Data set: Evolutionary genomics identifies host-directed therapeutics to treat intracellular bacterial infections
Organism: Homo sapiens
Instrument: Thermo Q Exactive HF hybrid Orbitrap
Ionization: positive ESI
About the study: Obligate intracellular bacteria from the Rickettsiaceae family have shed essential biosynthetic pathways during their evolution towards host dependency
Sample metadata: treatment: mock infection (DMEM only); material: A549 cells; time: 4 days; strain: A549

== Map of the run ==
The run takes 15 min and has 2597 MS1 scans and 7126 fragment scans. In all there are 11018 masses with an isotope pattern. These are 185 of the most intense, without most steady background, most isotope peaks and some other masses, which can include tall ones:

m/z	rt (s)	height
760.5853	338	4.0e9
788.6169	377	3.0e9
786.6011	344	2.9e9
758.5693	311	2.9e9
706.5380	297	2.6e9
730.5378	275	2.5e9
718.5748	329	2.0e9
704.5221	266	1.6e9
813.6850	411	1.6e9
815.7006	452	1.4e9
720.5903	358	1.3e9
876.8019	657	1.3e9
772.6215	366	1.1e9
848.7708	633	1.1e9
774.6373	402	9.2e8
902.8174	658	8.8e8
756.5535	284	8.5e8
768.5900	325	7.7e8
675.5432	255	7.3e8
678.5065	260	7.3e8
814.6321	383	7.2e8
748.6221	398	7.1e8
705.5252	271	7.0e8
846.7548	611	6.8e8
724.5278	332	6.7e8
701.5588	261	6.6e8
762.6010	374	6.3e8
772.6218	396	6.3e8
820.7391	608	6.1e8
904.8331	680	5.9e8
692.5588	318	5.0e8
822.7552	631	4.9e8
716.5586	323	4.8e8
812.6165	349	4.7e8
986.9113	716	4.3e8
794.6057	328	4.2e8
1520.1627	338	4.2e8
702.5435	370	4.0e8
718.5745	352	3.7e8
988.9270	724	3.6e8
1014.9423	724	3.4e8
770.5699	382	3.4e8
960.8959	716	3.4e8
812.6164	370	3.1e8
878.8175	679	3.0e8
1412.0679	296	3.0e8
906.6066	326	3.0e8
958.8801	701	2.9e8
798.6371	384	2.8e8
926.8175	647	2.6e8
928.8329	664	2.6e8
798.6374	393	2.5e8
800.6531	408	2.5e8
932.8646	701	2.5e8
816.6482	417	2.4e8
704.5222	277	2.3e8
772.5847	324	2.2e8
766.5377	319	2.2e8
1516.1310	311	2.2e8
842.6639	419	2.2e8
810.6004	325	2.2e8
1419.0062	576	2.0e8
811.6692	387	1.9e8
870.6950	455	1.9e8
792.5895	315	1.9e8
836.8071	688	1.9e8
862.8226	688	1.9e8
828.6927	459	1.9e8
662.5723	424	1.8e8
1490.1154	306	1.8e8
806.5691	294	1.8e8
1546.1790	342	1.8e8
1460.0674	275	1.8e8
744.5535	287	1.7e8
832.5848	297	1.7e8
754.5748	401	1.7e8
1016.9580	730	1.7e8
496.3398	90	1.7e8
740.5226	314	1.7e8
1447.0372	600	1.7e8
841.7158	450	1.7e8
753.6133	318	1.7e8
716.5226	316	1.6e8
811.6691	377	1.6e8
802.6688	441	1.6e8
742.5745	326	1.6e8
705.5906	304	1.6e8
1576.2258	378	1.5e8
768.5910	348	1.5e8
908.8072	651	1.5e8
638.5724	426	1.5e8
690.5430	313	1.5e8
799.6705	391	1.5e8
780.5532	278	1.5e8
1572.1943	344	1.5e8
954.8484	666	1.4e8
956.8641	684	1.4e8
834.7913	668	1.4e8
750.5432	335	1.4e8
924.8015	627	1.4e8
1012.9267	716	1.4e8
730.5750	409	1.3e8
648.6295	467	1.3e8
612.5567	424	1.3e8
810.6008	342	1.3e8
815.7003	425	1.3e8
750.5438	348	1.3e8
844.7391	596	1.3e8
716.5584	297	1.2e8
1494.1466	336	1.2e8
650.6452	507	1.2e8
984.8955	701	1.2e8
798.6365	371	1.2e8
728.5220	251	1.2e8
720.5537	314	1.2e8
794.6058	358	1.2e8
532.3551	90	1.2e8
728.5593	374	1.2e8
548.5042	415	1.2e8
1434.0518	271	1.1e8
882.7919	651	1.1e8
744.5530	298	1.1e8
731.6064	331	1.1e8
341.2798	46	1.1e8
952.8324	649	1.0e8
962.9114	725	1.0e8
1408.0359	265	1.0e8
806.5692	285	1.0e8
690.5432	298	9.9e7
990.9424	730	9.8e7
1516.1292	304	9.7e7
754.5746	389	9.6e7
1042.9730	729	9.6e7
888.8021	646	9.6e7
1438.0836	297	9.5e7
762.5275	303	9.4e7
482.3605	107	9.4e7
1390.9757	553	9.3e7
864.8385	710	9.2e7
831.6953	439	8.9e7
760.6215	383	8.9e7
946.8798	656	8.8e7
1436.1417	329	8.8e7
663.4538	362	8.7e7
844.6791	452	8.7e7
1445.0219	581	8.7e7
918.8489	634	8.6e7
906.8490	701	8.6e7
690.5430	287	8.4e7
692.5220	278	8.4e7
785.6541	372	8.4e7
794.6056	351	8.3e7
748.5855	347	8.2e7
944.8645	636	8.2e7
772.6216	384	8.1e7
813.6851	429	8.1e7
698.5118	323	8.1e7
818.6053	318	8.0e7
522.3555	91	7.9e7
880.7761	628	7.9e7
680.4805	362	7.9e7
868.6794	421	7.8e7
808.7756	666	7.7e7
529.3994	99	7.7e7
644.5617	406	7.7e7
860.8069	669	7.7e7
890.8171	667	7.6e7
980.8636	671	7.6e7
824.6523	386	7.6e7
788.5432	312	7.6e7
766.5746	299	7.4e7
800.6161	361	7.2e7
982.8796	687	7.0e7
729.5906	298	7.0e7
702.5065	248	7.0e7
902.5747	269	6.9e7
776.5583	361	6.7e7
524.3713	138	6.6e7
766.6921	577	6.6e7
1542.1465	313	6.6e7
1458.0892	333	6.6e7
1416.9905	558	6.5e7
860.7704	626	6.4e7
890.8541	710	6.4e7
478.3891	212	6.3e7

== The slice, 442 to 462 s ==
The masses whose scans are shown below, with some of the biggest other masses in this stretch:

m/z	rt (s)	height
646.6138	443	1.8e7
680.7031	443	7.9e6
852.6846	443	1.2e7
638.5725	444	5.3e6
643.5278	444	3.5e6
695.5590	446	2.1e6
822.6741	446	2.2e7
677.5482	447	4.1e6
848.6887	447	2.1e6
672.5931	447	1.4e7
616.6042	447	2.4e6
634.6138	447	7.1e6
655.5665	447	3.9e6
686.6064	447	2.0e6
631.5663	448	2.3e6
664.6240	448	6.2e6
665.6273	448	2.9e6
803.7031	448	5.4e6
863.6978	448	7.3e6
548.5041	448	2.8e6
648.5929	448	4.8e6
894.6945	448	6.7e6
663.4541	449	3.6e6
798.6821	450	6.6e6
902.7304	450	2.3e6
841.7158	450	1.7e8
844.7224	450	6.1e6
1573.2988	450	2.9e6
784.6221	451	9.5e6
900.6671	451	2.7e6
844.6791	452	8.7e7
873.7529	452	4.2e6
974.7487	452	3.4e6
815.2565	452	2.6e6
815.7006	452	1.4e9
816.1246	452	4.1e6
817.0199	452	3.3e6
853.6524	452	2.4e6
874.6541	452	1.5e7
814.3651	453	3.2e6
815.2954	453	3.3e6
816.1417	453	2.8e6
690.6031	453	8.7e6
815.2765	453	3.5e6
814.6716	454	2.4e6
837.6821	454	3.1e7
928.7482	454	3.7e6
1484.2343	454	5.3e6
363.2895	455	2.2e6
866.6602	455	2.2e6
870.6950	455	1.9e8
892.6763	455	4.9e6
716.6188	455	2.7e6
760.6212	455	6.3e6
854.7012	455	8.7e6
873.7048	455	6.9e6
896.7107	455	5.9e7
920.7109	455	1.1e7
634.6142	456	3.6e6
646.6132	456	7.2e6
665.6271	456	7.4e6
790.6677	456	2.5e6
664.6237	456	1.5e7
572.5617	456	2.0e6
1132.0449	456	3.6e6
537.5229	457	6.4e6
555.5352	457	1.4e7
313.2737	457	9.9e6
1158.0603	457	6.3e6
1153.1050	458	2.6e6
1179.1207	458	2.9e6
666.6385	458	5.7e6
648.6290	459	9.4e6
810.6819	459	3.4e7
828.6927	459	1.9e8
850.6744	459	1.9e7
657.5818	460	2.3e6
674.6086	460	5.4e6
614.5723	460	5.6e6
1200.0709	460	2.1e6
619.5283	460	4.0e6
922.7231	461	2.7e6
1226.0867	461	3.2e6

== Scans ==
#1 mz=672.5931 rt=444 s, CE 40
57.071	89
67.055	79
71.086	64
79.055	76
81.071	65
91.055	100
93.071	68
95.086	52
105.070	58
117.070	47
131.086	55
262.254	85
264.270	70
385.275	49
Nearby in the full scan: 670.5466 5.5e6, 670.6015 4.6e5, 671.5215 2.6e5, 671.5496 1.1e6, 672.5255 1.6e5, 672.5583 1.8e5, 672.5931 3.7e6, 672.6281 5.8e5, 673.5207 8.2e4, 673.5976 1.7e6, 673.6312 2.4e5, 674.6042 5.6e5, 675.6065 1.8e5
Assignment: Ion formula probably C43H78NO4+.
Annotated peaks:
- m/z 57.071 C4H9+
- m/z 67.055 C5H7+
- m/z 71.086 C5H11+
- m/z 79.055 C6H7+
- m/z 81.071 C6H9+
- m/z 91.055 C7H7+
- m/z 93.071 C7H9+
- m/z 95.086 C7H11+
- m/z 105.070 C8H9+
- m/z 117.070 C9H9+
- m/z 131.086 C10H11+
- m/z 264.270 C18H34N+

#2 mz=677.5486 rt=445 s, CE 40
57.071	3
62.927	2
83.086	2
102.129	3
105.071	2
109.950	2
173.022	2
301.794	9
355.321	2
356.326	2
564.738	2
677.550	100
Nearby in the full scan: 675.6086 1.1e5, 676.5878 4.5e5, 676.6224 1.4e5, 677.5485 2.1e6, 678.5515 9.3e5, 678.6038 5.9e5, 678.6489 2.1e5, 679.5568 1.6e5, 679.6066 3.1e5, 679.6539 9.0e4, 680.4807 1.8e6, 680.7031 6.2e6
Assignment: Appears at about the same time as scan 1, and the two masses fit one molecule, C43H74O4, as [M+NH4]+ there and [M+Na]+ here. So this ion is probably C43H74NaO4+.

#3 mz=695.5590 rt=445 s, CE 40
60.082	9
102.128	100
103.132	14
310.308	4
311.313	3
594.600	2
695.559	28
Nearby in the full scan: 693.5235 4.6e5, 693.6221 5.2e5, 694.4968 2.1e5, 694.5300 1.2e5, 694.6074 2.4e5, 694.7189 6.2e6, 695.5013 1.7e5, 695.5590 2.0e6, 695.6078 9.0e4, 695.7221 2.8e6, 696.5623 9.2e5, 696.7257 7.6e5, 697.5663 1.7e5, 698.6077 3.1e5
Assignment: Composition C43H76NaO5+; not identified further. Another ion of the same compound would help confirm this. Some main peaks are unassigned, so the spectrum may be mixed. The spectrum may be mixed.

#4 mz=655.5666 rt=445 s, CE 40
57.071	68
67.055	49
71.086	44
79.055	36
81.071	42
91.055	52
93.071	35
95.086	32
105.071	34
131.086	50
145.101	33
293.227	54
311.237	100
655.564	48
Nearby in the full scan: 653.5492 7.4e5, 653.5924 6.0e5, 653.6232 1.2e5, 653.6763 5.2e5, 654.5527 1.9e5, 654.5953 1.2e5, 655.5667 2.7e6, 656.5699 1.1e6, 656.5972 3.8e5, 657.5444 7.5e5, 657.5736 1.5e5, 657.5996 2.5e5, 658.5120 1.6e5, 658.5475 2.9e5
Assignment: Appears at about the same time as scan 1, and the two masses fit one molecule, C43H74O4, as [M+NH4]+ there and [M+H]+ here. So this ion is probably C43H75O4+.
Annotated peaks:
- m/z 57.071 C4H9+
- m/z 67.055 C5H7+
- m/z 71.086 C5H11+
- m/z 79.055 C6H7+
- m/z 81.071 C6H9+
- m/z 91.055 C7H7+
- m/z 93.071 C7H9+
- m/z 95.086 C7H11+
- m/z 105.071 C8H9+
- m/z 131.086 C10H11+
- m/z 145.101 C11H13+
- m/z 655.564 C43H75O4+ (precursor)

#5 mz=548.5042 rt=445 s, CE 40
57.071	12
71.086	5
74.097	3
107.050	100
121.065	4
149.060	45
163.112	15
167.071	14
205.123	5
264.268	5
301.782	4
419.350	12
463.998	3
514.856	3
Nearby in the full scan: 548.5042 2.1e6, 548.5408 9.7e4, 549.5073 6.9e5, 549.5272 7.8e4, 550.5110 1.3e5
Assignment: [M+NH4]+ of C35H62O3; probably Irganox 1076, CCCCCCCCCCCCCCCCCCOC(=O)CCc1cc(C(C)(C)C)c(O)c(C(C)(C)C)c1 or a near isomer. Class: Fatty Acyls.
Annotated peaks:
- m/z 57.071 C4H9+
- m/z 71.086 C5H11+
- m/z 107.050 C7H7O+
- m/z 121.065 C8H9O+
- m/z 149.060 C9H9O2+
- m/z 163.112 C11H15O+
- m/z 167.071 C9H11O3+
- m/z 205.123 C13H17O2+

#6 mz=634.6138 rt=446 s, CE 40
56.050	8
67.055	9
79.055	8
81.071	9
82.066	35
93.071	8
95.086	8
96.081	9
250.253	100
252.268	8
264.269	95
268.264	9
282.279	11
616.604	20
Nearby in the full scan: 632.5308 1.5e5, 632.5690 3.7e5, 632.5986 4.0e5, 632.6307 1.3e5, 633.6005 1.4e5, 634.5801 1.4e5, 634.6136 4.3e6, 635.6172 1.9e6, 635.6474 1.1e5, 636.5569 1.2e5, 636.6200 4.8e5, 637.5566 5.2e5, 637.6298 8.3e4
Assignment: Composition C41H80NO3+; not identified further.

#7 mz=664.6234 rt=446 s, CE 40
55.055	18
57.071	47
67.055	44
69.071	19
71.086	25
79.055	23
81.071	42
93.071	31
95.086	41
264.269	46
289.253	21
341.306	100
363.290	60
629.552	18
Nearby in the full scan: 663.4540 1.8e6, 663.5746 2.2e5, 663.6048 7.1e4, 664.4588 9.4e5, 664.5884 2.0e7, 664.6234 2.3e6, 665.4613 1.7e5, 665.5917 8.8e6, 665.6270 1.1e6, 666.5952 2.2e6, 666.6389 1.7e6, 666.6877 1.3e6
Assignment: By mass alone: 95.086 C7H11+, 93.071 C7H9+, 81.071 C6H9+, 79.055 C6H7+, 71.086 C5H11+, 69.071 C5H9+, 67.055 C5H7+, 57.071 C4H9+. The spectrum may be mixed.

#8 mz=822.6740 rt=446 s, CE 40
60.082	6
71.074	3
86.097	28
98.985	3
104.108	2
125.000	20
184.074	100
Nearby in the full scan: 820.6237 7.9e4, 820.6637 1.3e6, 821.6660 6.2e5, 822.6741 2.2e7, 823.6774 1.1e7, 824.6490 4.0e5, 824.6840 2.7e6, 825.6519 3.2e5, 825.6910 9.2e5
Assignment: By mass alone: 86.097 C5H12N+, 60.082 C3H10N+.

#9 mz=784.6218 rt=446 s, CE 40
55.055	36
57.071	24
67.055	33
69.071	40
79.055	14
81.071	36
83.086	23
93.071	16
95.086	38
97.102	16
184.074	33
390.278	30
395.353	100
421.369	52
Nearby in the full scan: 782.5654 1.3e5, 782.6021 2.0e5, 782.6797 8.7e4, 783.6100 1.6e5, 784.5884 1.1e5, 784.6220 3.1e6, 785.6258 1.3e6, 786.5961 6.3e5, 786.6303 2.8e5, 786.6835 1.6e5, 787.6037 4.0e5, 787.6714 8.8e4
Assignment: Composition C45H87NO7P+; not identified further. Class: Glycerophospholipids.
Annotated peaks:
- m/z 55.055 C4H7+
- m/z 57.071 C4H9+
- m/z 67.055 C5H7+
- m/z 69.071 C5H9+
- m/z 79.055 C6H7+
- m/z 81.071 C6H9+
- m/z 83.086 C6H11+
- m/z 93.071 C7H9+
- m/z 95.086 C7H11+
- m/z 97.102 C7H13+
- m/z 184.074 C5H15NO4P+
- m/z 390.278 C24H38O4+•

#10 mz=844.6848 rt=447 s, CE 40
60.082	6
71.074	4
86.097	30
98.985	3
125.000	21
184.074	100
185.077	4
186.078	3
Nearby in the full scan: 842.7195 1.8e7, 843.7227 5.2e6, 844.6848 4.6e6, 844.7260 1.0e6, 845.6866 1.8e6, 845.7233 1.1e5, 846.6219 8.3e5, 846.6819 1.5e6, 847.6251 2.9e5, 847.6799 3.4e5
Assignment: By mass alone: 86.097 C5H12N+, 60.082 C3H10N+.

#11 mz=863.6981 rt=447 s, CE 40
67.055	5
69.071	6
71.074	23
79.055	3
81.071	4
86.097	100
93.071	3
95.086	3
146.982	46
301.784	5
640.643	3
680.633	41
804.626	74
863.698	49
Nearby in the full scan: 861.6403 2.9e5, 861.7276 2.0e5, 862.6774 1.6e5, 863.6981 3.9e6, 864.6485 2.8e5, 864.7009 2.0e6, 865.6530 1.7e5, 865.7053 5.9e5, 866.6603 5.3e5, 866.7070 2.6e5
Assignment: Ion C49H97N2NaO6P+, likely [M+Na]+ of C49H97N2O6P; structure open. Class: Sphingolipids.
Annotated peaks:
- m/z 67.055 C5H7+
- m/z 69.071 C5H9+
- m/z 86.097 C5H12N+
- m/z 146.982 C2H5NaO4P+
- m/z 863.698 C49H97N2NaO6P+ (precursor)

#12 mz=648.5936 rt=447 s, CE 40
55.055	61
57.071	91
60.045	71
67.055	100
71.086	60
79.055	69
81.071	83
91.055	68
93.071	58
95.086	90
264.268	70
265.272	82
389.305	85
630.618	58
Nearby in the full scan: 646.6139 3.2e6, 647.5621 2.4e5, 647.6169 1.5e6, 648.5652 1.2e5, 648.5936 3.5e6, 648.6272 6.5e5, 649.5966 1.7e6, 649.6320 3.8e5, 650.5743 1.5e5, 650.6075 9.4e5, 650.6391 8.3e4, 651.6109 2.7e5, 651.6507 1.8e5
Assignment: Ion formula probably C41H78NO4+.
Annotated peaks:
- m/z 55.055 C4H7+
- m/z 57.071 C4H9+
- m/z 67.055 C5H7+
- m/z 71.086 C5H11+
- m/z 79.055 C6H7+
- m/z 81.071 C6H9+
- m/z 91.055 C7H7+
- m/z 93.071 C7H9+
- m/z 95.086 C7H11+

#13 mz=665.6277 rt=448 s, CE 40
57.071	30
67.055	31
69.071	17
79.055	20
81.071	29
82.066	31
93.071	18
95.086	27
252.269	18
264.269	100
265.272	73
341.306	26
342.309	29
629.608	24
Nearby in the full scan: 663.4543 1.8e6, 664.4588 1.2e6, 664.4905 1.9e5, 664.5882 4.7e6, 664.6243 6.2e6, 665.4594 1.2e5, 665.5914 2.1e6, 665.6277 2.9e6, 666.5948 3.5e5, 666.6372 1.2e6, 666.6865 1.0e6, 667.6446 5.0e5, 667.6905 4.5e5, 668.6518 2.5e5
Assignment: By mass alone: 95.086 C7H11+, 93.071 C7H9+, 82.066 C5H8N+, 81.071 C6H9+, 79.055 C6H7+, 69.071 C5H9+, 67.055 C5H7+.

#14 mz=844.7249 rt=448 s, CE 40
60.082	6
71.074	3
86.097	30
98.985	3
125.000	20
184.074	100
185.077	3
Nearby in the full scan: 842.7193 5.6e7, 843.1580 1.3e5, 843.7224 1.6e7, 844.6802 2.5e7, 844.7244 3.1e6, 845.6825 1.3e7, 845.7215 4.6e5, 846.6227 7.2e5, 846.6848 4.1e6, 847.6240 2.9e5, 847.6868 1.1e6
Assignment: Tentatively the lipid SM 41:0;O2 (C46H95N2O6P, [M+CH3CN+H]+). Another ion of the same compound would help confirm this. The spectrum may be mixed.
Annotated peaks:
- m/z 60.082 C3H10N+
- m/z 86.097 C5H12N+
- m/z 125.000 C2H6O4P+

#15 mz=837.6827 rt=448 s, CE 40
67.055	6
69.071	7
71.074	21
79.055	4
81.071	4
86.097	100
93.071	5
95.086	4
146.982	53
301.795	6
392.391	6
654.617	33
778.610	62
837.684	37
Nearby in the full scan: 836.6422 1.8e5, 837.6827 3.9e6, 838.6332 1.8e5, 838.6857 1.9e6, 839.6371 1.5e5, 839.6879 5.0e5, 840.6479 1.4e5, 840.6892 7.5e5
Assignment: Probably SM 42:1;O2, C47H95N2O6P, as [M+Na]+.
Annotated peaks:
- m/z 67.055 C5H7+
- m/z 69.071 C5H9+
- m/z 79.055 C6H7+
- m/z 81.071 C6H9+
- m/z 86.097 C5H12N+
- m/z 93.071 C7H9+
- m/z 95.086 C7H11+
- m/z 146.982 C2H5NaO4P+
- m/z 392.391 C26H50NO+
- m/z 837.684 C47H95N2NaO6P+ (precursor)

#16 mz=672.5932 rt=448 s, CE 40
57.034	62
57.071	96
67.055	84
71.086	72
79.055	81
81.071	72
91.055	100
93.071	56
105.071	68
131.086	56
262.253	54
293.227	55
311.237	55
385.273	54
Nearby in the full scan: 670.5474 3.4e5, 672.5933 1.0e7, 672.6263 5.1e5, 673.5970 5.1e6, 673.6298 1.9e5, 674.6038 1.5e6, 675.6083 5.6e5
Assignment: Ion formula probably C43H78NO4+.
Annotated peaks:
- m/z 57.034 C3H5O+
- m/z 57.071 C4H9+
- m/z 67.055 C5H7+
- m/z 71.086 C5H11+
- m/z 79.055 C6H7+
- m/z 81.071 C6H9+
- m/z 91.055 C7H7+
- m/z 93.071 C7H9+
- m/z 105.071 C8H9+
- m/z 131.086 C10H11+
- m/z 293.227 C22H29+

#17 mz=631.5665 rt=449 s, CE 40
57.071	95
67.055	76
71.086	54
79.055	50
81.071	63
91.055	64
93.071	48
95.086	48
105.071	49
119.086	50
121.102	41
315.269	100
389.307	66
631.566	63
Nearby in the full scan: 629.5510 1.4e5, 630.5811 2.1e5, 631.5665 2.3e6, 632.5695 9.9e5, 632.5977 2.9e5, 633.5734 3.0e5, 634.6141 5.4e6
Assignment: By mass alone: 121.102 C9H13+, 119.086 C9H11+, 105.071 C8H9+, 95.086 C7H11+, 93.071 C7H9+, 91.055 C7H7+, 81.071 C6H9+, 79.055 C6H7+, 71.086 C5H11+, 67.055 C5H7+, 57.071 C4H9+. Commonly read as 91.055 (benzyl or tropylium), though other structures fit.

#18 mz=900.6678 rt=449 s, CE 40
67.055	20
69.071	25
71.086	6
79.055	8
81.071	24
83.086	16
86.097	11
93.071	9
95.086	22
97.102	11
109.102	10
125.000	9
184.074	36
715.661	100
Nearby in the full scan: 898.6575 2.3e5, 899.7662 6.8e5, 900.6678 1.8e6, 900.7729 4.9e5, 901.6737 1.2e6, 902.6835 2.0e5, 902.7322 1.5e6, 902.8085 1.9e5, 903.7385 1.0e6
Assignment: [M+H]+ of PS 44:2, C50H94NO10P (rule-based lipid annotation). Only the total of carbons and double bonds is known.
Annotated peaks:
- m/z 67.055 C5H7+
- m/z 69.071 C5H9+
- m/z 71.086 C5H11+
- m/z 79.055 C6H7+
- m/z 81.071 C6H9+
- m/z 83.086 C6H11+
- m/z 93.071 C7H9+
- m/z 95.086 C7H11+
- m/z 97.102 C7H13+
- m/z 109.102 C8H13+

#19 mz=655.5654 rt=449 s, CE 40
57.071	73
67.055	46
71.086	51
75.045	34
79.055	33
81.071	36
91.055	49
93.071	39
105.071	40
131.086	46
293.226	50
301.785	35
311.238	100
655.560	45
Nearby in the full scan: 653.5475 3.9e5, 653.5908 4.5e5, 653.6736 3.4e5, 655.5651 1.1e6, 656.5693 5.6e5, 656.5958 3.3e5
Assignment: Elutes with scan 1, and the two masses fit one molecule, C43H74O4, as [M+NH4]+ there and [M+H]+ here. So this ion is probably C43H75O4+.
Annotated peaks:
- m/z 57.071 C4H9+
- m/z 67.055 C5H7+
- m/z 71.086 C5H11+
- m/z 75.045 C3H7O2+
- m/z 79.055 C6H7+
- m/z 81.071 C6H9+
- m/z 91.055 C7H7+
- m/z 93.071 C7H9+
- m/z 105.071 C8H9+
- m/z 131.086 C10H11+

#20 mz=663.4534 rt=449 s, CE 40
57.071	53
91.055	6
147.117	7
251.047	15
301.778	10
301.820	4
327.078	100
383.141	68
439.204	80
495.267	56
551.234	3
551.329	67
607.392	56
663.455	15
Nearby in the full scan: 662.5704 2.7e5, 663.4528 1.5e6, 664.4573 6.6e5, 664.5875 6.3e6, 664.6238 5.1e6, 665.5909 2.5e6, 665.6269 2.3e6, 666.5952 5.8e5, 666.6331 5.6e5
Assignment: Ion formula probably C42H64O4P+. The call may need more than this one scan.

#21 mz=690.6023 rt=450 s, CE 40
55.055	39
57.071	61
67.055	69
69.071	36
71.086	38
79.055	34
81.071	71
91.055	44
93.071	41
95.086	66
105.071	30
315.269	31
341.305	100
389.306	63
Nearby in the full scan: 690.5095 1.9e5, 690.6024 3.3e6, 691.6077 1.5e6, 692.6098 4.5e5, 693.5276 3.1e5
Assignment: Composition C43H80NO5+; not identified further.
Annotated peaks:
- m/z 55.055 C4H7+
- m/z 57.071 C4H9+
- m/z 67.055 C5H7+
- m/z 69.071 C5H9+
- m/z 71.086 C5H11+
- m/z 79.055 C6H7+
- m/z 81.071 C6H9+
- m/z 91.055 C7H7+
- m/z 93.071 C7H9+
- m/z 95.086 C7H11+
- m/z 105.071 C8H9+
- m/z 389.306 C25H41O3+

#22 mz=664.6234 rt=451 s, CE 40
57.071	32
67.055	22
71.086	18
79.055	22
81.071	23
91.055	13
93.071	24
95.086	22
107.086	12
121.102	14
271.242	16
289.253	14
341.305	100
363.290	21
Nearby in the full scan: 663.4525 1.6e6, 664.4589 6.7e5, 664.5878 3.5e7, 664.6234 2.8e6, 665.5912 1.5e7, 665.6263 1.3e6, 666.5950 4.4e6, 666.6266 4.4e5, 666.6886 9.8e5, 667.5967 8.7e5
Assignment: Composition C42H82NO4+; not identified further. A better scan would help confirm this. The spectrum may be mixed.
Annotated peaks:
- m/z 57.071 C4H9+
- m/z 67.055 C5H7+
- m/z 71.086 C5H11+
- m/z 79.055 C6H7+
- m/z 81.071 C6H9+
- m/z 91.055 C7H7+
- m/z 93.071 C7H9+
- m/z 95.086 C7H11+
- m/z 107.086 C8H11+
- m/z 121.102 C9H13+

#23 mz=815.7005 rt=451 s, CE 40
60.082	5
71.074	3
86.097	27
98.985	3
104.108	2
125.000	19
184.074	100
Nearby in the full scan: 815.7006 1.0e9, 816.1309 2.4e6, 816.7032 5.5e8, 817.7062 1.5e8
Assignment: Comes out with scan 15, and together they fit one molecule, C47H95N2O6P, as [M+Na]+ there and [M+H]+ here. Lipid: SM 42:1;O2 (C47H95N2O6P, [M+H]+). Only the total of carbons and double bonds is known.
Annotated peaks:
- m/z 60.082 C3H10N+
- m/z 86.097 C5H12N+
- m/z 125.000 C2H6O4P+
- m/z 184.074 C5H15NO4P+

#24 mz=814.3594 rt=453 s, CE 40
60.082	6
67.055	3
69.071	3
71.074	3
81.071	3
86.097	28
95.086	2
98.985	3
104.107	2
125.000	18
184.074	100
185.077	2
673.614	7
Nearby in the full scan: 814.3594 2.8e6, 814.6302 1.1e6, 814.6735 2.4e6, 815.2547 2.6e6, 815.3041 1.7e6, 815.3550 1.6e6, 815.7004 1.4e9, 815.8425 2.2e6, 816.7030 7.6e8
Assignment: By mass alone: 86.097 C5H12N+, 60.082 C3H10N+. The spectrum may be mixed.

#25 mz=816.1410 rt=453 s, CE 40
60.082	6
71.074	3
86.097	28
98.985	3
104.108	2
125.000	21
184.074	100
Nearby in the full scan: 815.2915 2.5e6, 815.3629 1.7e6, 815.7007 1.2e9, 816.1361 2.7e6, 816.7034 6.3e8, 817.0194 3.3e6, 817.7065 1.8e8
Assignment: By mass alone: 86.097 C5H12N+, 60.082 C3H10N+. The spectrum may be mixed.

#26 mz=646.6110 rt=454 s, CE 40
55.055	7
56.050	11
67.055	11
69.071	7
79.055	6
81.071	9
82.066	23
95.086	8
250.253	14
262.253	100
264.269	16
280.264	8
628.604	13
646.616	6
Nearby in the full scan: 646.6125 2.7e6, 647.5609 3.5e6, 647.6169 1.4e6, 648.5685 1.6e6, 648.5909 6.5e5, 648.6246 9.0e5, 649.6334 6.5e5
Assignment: Composition C42H80NO3+; not identified further.

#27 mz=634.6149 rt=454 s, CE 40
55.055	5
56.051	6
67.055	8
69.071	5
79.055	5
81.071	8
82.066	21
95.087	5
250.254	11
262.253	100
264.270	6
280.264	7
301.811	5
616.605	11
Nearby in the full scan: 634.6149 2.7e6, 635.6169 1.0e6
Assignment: Composition C41H80NO3+; not identified further.

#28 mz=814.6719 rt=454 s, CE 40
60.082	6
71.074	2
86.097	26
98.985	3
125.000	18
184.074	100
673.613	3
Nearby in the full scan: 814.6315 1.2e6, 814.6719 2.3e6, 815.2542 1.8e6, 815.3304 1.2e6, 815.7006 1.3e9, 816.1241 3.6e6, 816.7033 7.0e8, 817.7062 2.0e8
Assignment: By mass alone: 86.097 C5H12N+, 60.082 C3H10N+. The spectrum may be mixed.

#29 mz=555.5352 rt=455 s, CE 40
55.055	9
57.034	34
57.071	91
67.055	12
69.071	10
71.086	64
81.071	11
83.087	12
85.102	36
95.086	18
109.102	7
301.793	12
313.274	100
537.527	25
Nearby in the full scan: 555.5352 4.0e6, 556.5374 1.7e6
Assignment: Composition C35H71O4+; not identified further. Class: Glycerolipids.
Annotated peaks:
- m/z 55.055 C4H7+
- m/z 57.034 C3H5O+
- m/z 57.071 C4H9+
- m/z 67.055 C5H7+
- m/z 69.071 C5H9+
- m/z 71.086 C5H11+
- m/z 81.071 C6H9+
- m/z 83.087 C6H11+
- m/z 85.102 C6H13+
- m/z 95.086 C7H11+
- m/z 109.102 C8H13+
- m/z 537.527 C35H69O3+ (H2O lost)

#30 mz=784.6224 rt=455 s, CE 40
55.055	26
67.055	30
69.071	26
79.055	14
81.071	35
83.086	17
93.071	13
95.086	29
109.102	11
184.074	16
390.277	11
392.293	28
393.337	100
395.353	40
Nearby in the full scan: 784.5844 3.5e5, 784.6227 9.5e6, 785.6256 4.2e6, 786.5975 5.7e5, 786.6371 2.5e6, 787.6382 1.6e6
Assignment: Composition C45H87NO7P+; not identified further.
Annotated peaks:
- m/z 55.055 C4H7+
- m/z 67.055 C5H7+
- m/z 69.071 C5H9+
- m/z 79.055 C6H7+
- m/z 81.071 C6H9+
- m/z 83.086 C6H11+
- m/z 93.071 C7H9+
- m/z 95.086 C7H11+
- m/z 109.102 C8H13+
- m/z 184.074 C5H15NO4P+
- m/z 392.293 C24H40O4+•

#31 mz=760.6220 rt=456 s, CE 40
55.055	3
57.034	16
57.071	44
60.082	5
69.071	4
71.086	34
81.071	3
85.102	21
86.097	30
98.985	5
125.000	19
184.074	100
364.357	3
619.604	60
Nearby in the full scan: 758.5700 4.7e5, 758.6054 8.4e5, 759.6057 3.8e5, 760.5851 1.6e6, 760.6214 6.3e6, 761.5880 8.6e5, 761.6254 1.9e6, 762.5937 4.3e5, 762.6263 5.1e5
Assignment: Composition C43H87NO7P+; not identified further. Class: Glycerophospholipids.
Annotated peaks:
- m/z 57.034 C3H5O+
- m/z 57.071 C4H9+
- m/z 60.082 C3H10N+
- m/z 69.071 C5H9+
- m/z 71.086 C5H11+
- m/z 85.102 C6H13+
- m/z 86.097 C5H12N+
- m/z 98.985 H4O4P+
- m/z 125.000 C2H6O4P+
- m/z 184.074 C5H15NO4P+

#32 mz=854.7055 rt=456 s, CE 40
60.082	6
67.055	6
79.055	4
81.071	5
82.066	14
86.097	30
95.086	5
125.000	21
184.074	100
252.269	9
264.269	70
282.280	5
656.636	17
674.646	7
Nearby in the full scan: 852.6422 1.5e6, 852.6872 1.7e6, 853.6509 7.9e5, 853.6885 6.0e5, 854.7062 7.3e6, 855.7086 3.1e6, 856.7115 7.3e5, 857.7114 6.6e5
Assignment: By mass alone: 95.086 C7H11+, 86.097 C5H12N+, 82.066 C5H8N+, 81.071 C6H9+, 67.055 C5H7+, 60.082 C3H10N+.

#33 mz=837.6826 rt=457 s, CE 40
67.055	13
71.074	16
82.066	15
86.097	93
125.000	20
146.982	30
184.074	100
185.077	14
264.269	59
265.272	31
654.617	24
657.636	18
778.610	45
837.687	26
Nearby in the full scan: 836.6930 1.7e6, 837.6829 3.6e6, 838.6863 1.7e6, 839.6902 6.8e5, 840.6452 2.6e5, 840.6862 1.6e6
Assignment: Ion formula probably C47H95N2NaO6P+. A better scan would help confirm this.
Annotated peaks:
- m/z 67.055 C5H7+
- m/z 82.066 C5H8N+
- m/z 86.097 C5H12N+
- m/z 837.687 C47H95N2NaO6P+ (precursor)

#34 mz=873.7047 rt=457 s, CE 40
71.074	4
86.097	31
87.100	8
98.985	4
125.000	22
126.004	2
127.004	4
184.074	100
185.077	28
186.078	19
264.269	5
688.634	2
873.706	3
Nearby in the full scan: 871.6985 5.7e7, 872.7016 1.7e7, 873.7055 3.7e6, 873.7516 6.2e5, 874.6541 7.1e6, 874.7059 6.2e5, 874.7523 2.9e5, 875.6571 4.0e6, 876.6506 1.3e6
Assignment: Ion C49H98N2O8P+, likely [M+NH4]+ of C49H94NO8P; structure open.
Annotated peaks:
- m/z 86.097 C5H12N+
- m/z 125.000 C2H6O4P+
- m/z 184.074 C5H15NO4P+
- m/z 873.706 C49H98N2O8P+ (precursor)

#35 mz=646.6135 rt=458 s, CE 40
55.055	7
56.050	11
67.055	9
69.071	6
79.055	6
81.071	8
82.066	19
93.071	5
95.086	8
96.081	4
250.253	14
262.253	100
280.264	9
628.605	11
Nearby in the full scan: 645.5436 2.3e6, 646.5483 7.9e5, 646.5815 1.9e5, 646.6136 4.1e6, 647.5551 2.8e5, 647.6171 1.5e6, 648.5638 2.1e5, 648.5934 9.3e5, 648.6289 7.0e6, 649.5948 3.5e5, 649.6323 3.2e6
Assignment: Composition C42H80NO3+; not identified further.

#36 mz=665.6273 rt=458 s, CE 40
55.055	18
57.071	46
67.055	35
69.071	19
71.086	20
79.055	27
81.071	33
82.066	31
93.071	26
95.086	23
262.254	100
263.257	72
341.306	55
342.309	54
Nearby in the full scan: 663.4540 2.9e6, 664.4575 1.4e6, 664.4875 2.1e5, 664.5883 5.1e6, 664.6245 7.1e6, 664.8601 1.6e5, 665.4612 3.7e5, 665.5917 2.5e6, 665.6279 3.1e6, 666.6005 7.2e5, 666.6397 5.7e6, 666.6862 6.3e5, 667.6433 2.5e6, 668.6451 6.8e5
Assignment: Composition C42H82NO4+; not identified further. What was isolated is the M+1 isotope of that ion.

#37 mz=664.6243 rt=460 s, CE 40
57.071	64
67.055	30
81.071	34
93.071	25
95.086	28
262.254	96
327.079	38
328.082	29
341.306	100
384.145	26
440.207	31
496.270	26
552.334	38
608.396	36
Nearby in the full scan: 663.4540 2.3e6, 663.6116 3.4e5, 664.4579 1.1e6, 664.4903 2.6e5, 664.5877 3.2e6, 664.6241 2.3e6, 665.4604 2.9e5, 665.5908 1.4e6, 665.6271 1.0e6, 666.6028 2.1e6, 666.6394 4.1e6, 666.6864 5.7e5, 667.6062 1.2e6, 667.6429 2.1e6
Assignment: Composition C42H82NO4+; not identified further. The spectrum may be mixed.
Annotated peaks:
- m/z 57.071 C4H9+
- m/z 67.055 C5H7+
- m/z 81.071 C6H9+
- m/z 93.071 C7H9+
- m/z 95.086 C7H11+
- m/z 262.254 C18H32N+

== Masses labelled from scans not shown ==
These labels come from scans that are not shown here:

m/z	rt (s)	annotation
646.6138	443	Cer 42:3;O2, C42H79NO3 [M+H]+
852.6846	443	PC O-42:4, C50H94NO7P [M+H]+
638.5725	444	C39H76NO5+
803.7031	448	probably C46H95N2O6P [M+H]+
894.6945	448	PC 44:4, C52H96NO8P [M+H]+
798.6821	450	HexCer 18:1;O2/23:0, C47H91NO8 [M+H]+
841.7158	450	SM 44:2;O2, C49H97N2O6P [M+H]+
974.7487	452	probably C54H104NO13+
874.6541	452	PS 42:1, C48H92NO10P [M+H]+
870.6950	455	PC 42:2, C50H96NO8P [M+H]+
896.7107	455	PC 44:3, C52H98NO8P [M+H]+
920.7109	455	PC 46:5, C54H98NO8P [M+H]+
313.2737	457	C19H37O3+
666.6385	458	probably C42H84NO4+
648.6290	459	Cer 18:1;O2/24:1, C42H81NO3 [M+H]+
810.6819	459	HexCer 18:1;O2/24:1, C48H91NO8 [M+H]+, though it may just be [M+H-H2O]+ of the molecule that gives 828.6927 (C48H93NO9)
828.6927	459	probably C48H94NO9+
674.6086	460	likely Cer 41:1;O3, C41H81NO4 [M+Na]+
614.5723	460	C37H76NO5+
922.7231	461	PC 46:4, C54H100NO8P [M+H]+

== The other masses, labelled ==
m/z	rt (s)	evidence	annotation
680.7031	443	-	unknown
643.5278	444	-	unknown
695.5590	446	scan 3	probably C43H76NaO5+ (the spectrum may be mixed)
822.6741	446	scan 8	unknown
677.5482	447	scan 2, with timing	probably [M+Na]+ of the molecule that gives 672.5931 (tentatively C43H74O4)
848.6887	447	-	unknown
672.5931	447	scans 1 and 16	tentatively C43H78NO4+, which with 655.5665 and 677.5482 fits [M+NH4]+ of C43H74O4
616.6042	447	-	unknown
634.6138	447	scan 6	probably C41H80NO3+
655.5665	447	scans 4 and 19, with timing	probably [M+H]+ of the molecule that gives 672.5931 (tentatively C43H74O4)
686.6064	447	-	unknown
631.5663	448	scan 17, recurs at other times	unknown (perhaps background, or a peak's tail)
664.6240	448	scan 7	unknown
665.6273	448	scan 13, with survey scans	probably an isotope peak of 664.6240
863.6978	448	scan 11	probably C49H97N2O6P [M+Na]+
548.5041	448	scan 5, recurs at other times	likely Irganox 1076 or an isomer, C35H62O3 [M+NH4]+, usually a lab contaminant (perhaps background, or a peak's tail)
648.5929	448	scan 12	tentatively C41H78NO4+
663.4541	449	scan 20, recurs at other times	tentatively C42H64O4P+ (perhaps background, or a peak's tail)
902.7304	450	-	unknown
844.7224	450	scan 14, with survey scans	probably an isotope peak of 841.7158, and not the ion that its scan alone suggests
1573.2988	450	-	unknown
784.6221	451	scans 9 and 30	C45H87NO7P+
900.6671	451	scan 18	PS 44:2, C50H94NO10P [M+H]+
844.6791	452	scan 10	unknown
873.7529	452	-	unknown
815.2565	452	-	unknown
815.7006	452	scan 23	SM 42:1;O2, C47H95N2O6P [M+H]+
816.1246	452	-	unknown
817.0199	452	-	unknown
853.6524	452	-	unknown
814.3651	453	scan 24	unknown
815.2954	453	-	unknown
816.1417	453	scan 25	unknown
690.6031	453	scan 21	C43H80NO5+
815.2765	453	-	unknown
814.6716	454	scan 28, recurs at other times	unknown (perhaps background, or a peak's tail)
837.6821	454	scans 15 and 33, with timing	probably [M+Na]+ of the molecule that gives 815.7006 (SM 42:1;O2)
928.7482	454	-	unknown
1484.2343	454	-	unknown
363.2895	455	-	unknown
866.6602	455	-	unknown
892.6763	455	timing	probably [M+Na]+ of the molecule that gives 870.6950 (PC 42:2)
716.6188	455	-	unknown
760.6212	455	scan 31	C43H87NO7P+
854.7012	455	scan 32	unknown
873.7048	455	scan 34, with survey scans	probably an isotope peak of 870.6950, and not the ion that its scan alone suggests
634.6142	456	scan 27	probably C41H80NO3+
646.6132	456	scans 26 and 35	probably C42H80NO3+
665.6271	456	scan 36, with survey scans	probably an isotope peak of 664.6237
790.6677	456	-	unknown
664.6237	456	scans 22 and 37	probably C42H82NO4+ (the spectrum may be mixed)
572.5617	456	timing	probably [M+NH4]+ of the molecule that gives 555.5352 (C35H70O4)
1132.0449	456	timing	probably [2M+Na]+ of the molecule that gives 555.5352 (C35H70O4)
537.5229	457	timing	probably [M+H-H2O]+ of the molecule that gives 555.5352 (C35H70O4)
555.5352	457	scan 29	C35H71O4+, which with 572.5617, 537.5229 and 1132.0449 fits [M+H]+ of C35H70O4
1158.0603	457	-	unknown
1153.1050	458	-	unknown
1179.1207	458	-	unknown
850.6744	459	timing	probably [M+Na]+ of the molecule that gives 828.6927 (C48H93NO9)
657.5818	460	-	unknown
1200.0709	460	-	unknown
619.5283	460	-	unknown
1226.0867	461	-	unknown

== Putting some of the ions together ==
- At 447 s, 3 masses probably come from one molecule, C43H74O4: 672.5931 [M+NH4]+, 655.5665 [M+H]+ and 677.5482 [M+Na]+.
- At 452 s, 2 masses probably come from one molecule, SM 42:1;O2 (C47H95N2O6P): 815.7006 [M+H]+ and 837.6821 [M+Na]+.
- At 455 s, 2 masses probably come from one molecule, PC 42:2 (C50H96NO8P): 870.6950 [M+H]+ and 892.6763 [M+Na]+.
- At 457 s, 4 masses probably come from one molecule, C35H70O4: 555.5352 [M+H]+, 572.5617 [M+NH4]+, 537.5229 [M+H-H2O]+ and 1132.0449 [2M+Na]+.
- At 459 s, 2 masses probably come from one molecule, C48H93NO9: 828.6927 [M+H]+ and 850.6744 [M+Na]+.